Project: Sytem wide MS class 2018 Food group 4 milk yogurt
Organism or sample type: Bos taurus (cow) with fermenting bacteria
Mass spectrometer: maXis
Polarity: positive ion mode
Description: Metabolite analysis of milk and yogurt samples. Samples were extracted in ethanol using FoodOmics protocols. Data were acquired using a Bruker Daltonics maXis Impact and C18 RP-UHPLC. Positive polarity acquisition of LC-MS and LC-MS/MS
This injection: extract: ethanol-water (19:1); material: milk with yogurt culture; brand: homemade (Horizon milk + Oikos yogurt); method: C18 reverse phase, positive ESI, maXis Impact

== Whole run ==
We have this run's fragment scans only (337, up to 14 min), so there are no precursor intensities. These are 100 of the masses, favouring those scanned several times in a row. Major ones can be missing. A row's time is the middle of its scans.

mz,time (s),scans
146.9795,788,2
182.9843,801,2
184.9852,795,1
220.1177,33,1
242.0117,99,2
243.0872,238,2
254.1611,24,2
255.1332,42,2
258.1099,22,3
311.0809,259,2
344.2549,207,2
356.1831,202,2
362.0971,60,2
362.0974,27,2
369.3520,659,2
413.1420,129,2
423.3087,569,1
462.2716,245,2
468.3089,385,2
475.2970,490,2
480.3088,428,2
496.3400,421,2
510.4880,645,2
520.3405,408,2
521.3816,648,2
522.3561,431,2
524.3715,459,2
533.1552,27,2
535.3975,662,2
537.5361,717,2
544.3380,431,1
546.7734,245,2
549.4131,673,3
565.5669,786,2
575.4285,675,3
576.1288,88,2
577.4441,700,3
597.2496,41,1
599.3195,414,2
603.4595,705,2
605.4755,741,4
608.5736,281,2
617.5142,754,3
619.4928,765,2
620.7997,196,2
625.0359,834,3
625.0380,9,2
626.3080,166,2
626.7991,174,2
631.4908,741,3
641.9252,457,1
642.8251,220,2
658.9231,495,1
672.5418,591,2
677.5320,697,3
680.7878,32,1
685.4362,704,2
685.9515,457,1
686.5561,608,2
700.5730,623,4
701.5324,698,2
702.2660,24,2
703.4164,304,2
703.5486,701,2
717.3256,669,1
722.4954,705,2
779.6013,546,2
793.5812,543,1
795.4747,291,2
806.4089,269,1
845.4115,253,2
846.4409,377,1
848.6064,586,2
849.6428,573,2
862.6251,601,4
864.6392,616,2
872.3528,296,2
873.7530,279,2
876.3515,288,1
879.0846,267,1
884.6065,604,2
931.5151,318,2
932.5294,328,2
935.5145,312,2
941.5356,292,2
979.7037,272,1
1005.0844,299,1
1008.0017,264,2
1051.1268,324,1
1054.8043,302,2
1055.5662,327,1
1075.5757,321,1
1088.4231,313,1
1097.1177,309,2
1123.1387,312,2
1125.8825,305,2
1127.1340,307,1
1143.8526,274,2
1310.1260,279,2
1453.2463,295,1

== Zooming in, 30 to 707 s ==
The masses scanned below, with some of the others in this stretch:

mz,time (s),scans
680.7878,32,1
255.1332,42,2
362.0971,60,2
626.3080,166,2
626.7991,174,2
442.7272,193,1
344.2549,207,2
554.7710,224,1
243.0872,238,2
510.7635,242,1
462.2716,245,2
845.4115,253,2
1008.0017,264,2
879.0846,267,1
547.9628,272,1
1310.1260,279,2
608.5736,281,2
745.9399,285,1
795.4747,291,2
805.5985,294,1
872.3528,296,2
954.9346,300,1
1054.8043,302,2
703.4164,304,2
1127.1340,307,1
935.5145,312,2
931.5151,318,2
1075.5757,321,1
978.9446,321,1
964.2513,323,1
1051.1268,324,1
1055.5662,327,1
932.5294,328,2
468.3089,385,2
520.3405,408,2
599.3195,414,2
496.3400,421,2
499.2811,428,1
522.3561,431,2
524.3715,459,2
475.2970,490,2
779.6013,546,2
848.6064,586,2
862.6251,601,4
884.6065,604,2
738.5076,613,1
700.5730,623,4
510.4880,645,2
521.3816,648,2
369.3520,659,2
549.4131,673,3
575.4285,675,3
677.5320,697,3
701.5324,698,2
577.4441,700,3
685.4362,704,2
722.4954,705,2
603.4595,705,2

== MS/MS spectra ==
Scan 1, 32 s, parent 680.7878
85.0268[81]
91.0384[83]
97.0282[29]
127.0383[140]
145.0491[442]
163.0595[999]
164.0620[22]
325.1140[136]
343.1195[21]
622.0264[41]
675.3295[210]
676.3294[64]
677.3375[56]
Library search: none. No confident formula. Fragments with one fitting formula: 163.0595 C6H11O5+, 145.0491 C6H9O4+, 127.0383 C6H7O3+, 91.0384 C3H7O3+. Often a marker: 163.0595 (hexose oxonium); isomers are possible.

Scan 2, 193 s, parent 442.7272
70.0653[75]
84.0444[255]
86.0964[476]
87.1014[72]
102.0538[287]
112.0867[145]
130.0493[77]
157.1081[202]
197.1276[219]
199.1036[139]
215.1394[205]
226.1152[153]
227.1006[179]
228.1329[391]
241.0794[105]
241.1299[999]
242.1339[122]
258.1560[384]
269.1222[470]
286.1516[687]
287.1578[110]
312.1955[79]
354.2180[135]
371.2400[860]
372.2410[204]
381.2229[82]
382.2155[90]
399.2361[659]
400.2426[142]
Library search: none. No confident formula. Fragments with one fitting formula: 130.0493 C5H8NO3+, 112.0867 C5H10N3+, 86.0964 C5H12N+, 84.0444 C4H6NO+, 70.0653 C4H8N+. Often a marker: 86.0964 (leucine or isoleucine immonium), 84.0444 (glutamate or glutamine fragment); isomers are possible.

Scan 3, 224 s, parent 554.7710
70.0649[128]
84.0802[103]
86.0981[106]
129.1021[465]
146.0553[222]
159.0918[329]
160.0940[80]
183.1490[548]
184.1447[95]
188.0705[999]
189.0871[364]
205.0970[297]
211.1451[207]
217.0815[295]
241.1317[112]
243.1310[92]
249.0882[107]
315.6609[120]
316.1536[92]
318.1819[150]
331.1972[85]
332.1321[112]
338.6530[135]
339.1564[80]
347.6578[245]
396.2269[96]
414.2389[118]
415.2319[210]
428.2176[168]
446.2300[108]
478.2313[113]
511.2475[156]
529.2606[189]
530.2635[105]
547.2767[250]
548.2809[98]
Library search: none. No confident formula. Fragments with one fitting formula: 129.1021 C6H13N2O+, 84.0802 C5H10N+, 70.0649 C4H8N+.

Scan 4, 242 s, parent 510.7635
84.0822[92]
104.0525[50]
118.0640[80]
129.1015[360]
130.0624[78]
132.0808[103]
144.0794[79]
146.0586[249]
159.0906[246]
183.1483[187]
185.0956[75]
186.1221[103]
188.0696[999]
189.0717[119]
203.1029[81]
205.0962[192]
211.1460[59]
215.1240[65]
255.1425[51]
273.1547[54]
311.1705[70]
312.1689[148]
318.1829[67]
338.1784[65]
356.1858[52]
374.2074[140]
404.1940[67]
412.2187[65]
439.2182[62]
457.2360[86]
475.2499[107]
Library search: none. No confident formula. Fragments with one fitting formula: 159.0906 C10H11N2+, 129.1015 C6H13N2O+, 118.0640 C8H8N+. Often a marker: 159.0906 (tryptophan immonium); isomers are possible.

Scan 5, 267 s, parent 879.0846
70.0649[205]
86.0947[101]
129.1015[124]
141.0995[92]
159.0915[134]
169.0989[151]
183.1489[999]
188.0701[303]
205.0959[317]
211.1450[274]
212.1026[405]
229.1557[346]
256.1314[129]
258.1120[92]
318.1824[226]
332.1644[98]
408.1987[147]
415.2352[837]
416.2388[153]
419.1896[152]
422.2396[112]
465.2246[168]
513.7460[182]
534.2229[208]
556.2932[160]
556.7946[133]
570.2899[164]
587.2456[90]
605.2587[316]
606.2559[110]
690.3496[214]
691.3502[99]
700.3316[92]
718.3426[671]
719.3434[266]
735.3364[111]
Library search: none. No confident formula. Fragments with one fitting formula: 159.0915 C10H11N2+, 129.1015 C6H13N2O+, 70.0649 C4H8N+. Often a marker: 70.0649 (proline immonium); isomers are possible.

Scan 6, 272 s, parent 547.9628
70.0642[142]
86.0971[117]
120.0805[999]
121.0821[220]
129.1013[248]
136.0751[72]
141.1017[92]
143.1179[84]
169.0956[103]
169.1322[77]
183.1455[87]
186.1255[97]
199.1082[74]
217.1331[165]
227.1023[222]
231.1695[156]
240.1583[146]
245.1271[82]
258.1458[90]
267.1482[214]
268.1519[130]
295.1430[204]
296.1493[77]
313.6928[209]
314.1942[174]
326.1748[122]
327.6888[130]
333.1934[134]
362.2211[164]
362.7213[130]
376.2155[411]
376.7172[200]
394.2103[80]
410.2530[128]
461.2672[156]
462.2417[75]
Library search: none. No confident formula. Fragments with one fitting formula: 141.1017 C7H13N2O+, 136.0751 C8H10NO+, 129.1013 C6H13N2O+, 120.0805 C8H10N+, 70.0642 C4H8N+. Often a marker: 120.0805 (phenylalanine immonium); isomers are possible.

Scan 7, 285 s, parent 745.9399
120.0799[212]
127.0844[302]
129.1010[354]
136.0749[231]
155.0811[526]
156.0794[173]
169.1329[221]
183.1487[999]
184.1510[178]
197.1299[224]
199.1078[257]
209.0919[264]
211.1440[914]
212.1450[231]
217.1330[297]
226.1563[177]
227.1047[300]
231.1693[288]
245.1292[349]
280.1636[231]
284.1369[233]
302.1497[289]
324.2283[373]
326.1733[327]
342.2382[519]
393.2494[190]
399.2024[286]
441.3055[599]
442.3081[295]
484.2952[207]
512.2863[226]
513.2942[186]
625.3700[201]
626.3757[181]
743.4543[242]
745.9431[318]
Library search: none. No confident formula. Fragments with one fitting formula: 169.1329 C9H17N2O+, 156.0794 C11H10N+, 155.0811 C7H11N2O2+, 136.0749 C8H10NO+, 120.0799 C8H10N+. Often a marker: 136.0749 (tyrosine immonium), 120.0799 (phenylalanine immonium); isomers are possible.

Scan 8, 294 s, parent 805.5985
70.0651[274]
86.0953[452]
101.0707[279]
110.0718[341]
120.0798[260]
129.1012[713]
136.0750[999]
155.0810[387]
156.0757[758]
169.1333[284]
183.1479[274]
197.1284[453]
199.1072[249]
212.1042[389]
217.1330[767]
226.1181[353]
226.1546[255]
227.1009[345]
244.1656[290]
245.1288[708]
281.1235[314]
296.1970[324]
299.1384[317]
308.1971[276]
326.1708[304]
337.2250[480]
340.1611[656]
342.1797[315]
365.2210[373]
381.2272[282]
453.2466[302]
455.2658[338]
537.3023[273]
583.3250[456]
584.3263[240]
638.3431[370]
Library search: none. No confident formula. Fragments with one fitting formula: 169.1333 C9H17N2O+, 156.0757 C6H10N3O2+, 155.0810 C7H11N2O2+, 136.0750 C8H10NO+, 120.0798 C8H10N+, 101.0707 C4H9N2O+, 70.0651 C4H8N+. Often a marker: 136.0750 (tyrosine immonium), 120.0798 (phenylalanine immonium), 70.0651 (proline immonium); isomers are possible.

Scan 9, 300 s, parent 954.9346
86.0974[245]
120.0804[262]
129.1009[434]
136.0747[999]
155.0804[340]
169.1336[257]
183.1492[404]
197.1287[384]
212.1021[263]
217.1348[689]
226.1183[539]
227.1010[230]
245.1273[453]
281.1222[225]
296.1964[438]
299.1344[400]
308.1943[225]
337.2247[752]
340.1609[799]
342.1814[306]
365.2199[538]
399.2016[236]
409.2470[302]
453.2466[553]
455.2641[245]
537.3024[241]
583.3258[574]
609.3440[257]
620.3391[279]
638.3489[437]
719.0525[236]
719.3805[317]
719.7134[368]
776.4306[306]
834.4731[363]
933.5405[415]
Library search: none. No confident formula. Fragments with one fitting formula: 155.0804 C7H11N2O2+, 136.0747 C8H10NO+, 120.0804 C8H10N+. Often a marker: 136.0747 (tyrosine immonium), 120.0804 (phenylalanine immonium); isomers are possible.

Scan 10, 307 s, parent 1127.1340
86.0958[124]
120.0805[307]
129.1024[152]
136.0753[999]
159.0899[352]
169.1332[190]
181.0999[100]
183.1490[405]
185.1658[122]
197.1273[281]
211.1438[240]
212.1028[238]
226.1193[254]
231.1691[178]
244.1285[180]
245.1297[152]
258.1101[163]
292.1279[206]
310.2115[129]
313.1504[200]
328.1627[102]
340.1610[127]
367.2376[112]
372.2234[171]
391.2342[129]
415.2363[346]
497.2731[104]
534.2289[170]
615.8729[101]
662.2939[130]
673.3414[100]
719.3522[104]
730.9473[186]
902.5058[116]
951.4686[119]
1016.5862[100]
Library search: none. No confident formula. Fragments with one fitting formula: 169.1332 C9H17N2O+, 136.0753 C8H10NO+, 120.0805 C8H10N+, 86.0958 C5H12N+. Often a marker: 136.0753 (tyrosine immonium), 120.0805 (phenylalanine immonium); isomers are possible.

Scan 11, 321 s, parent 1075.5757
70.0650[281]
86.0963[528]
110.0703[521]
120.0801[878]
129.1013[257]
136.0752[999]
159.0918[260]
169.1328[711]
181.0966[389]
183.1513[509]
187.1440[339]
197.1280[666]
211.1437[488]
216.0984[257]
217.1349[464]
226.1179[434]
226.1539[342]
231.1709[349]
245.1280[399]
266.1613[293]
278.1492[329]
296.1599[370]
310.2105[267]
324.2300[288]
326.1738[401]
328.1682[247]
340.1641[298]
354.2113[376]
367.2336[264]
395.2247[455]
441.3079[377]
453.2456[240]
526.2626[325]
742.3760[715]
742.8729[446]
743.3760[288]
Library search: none. No confident formula. Fragments with one fitting formula: 169.1328 C9H17N2O+, 136.0752 C8H10NO+, 129.1013 C6H13N2O+, 120.0801 C8H10N+, 110.0703 C5H8N3+, 86.0963 C5H12N+, 70.0650 C4H8N+. Often a marker: 136.0752 (tyrosine immonium), 120.0801 (phenylalanine immonium), 110.0703 (histidine immonium); isomers are possible.

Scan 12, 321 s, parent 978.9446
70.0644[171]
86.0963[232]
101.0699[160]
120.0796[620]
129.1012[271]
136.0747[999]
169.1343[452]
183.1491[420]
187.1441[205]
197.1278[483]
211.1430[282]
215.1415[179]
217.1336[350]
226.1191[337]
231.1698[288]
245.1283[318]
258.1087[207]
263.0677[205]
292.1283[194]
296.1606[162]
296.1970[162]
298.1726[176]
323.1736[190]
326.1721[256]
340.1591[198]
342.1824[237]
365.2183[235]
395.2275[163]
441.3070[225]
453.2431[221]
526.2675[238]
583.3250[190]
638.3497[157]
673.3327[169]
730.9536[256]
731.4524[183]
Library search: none. No confident formula. Fragments with one fitting formula: 136.0747 C8H10NO+, 120.0796 C8H10N+, 101.0699 C4H9N2O+, 86.0963 C5H12N+, 70.0644 C4H8N+. Often a marker: 136.0747 (tyrosine immonium), 120.0796 (phenylalanine immonium), 86.0963 (leucine or isoleucine immonium); isomers are possible.

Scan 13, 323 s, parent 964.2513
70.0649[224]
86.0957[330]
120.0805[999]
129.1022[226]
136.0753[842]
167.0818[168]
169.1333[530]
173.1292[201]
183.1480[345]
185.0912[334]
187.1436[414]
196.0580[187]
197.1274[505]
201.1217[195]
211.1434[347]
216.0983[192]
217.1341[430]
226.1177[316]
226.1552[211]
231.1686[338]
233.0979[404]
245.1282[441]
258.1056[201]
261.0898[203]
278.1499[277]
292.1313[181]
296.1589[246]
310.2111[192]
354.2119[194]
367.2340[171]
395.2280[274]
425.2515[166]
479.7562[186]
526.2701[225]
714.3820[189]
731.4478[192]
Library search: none. No confident formula. Fragments with one fitting formula: 169.1333 C9H17N2O+, 136.0753 C8H10NO+, 129.1022 C6H13N2O+, 120.0805 C8H10N+, 86.0957 C5H12N+, 70.0649 C4H8N+. Often a marker: 136.0753 (tyrosine immonium), 120.0805 (phenylalanine immonium), 86.0957 (leucine or isoleucine immonium); isomers are possible.

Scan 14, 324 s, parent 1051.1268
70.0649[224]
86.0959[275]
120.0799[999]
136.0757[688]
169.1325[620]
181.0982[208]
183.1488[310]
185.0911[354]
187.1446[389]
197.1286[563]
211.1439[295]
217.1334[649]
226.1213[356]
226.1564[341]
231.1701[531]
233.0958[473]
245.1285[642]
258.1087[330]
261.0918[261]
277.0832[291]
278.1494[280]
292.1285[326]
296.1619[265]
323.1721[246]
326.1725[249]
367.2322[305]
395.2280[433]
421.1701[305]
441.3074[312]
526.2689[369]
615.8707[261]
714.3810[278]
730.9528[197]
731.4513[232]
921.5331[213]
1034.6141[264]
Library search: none. No confident formula. Fragments with one fitting formula: 169.1325 C9H17N2O+, 136.0757 C8H10NO+, 120.0799 C8H10N+, 86.0959 C5H12N+, 70.0649 C4H8N+. Often a marker: 136.0757 (tyrosine immonium), 120.0799 (phenylalanine immonium), 86.0959 (leucine or isoleucine immonium); isomers are possible.

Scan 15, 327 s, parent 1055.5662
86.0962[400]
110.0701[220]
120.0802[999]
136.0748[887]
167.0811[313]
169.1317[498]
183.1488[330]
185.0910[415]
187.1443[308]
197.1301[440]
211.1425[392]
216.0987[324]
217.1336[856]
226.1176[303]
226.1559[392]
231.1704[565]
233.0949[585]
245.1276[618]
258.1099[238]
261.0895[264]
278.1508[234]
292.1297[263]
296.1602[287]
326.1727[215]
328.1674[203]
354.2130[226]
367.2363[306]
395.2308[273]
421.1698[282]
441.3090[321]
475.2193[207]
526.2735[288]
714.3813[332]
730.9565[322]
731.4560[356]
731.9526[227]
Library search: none. No confident formula. Losses from the precursor: C12H20O10 to 731.4560. Fragments with one fitting formula: 167.0811 C8H11N2O2+, 136.0748 C8H10NO+, 120.0802 C8H10N+, 110.0701 C5H8N3+, 86.0962 C5H12N+. Often a marker: 136.0748 (tyrosine immonium), 120.0802 (phenylalanine immonium), 110.0701 (histidine immonium); isomers are possible.

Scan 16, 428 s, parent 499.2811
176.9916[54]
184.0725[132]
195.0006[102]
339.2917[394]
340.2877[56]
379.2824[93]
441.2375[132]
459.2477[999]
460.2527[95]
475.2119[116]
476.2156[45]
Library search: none. Ranked ion formulas (unconfirmed): C28H39N2O6+, score 0.25.

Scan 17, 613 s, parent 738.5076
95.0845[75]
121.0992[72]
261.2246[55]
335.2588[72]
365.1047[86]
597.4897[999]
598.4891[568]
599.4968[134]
Best ion formula, uncertain: C41H73NO8P+. The call may need more than this one scan.

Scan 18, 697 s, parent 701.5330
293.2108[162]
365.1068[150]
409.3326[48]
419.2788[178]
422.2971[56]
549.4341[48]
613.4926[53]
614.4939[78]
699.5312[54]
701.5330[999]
Best ion formula, uncertain: C41H74NaO7+. A better scan would help confirm this.

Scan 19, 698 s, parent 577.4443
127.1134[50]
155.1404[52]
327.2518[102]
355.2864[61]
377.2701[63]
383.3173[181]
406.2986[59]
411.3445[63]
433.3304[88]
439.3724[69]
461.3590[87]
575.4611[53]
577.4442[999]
The ion is C33H62NaO6+. A better scan would help confirm this.

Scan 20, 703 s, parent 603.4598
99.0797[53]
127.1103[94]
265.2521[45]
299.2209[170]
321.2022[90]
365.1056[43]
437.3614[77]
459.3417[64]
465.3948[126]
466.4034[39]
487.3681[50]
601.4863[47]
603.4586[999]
Best ion formula, uncertain: C35H64NaO6+.
Assigned peaks: 603.4586 C35H64NaO6+ precursor; 459.3417 C27H48NaO4+; 437.3614 C27H49O4+; 321.2022 C17H30NaO4+; 299.2209 C17H31O4+; 265.2521 C18H33O+; 127.1103 C8H15O+; 99.0797 C6H11O+

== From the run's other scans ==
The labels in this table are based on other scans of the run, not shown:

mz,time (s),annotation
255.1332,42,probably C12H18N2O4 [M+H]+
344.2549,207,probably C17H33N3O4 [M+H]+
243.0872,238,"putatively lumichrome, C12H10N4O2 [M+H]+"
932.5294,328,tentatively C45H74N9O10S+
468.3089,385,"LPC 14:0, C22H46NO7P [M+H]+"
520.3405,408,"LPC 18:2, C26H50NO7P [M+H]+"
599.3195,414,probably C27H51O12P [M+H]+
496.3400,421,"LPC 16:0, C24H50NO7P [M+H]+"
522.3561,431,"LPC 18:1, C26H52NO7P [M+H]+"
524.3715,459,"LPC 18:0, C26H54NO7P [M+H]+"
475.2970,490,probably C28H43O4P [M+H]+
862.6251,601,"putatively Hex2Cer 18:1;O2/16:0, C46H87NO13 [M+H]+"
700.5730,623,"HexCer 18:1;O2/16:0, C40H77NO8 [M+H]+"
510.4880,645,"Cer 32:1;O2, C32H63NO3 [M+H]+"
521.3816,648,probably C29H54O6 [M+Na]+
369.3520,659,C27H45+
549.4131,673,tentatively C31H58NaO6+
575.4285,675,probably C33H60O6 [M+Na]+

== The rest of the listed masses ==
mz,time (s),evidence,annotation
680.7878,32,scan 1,unassigned
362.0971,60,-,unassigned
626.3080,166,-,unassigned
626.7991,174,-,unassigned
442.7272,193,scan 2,unassigned
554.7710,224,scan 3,unassigned
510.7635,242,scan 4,unassigned
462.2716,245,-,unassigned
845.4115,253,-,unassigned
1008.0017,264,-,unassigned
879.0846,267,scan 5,unassigned
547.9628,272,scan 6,unassigned
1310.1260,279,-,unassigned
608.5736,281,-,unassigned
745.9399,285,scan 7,unassigned
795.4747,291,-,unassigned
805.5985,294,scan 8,unassigned
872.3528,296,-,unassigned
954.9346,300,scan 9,unassigned
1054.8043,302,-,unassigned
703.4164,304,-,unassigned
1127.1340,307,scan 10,unassigned
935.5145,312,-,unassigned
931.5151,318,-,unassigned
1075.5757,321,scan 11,unassigned
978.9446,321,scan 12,unassigned
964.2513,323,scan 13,unassigned
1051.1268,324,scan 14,unassigned
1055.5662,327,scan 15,unassigned
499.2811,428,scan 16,unassigned
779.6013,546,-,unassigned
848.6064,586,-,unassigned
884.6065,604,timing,probably [M+Na]+ of the molecule that gives 862.6251 (putatively Hex2Cer 18:1;O2/16:0)
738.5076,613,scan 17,tentatively C41H73NO8P+
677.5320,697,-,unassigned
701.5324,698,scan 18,tentatively C41H74NaO7+
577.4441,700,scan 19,probably C33H62NaO6+
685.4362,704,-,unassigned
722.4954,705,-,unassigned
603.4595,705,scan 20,tentatively C35H64NaO6+

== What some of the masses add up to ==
- At 601 s, 2 masses probably come from one molecule, putatively Hex2Cer 18:1;O2/16:0 (C46H87NO13): 862.6251 [M+H]+ and 884.6065 [M+Na]+.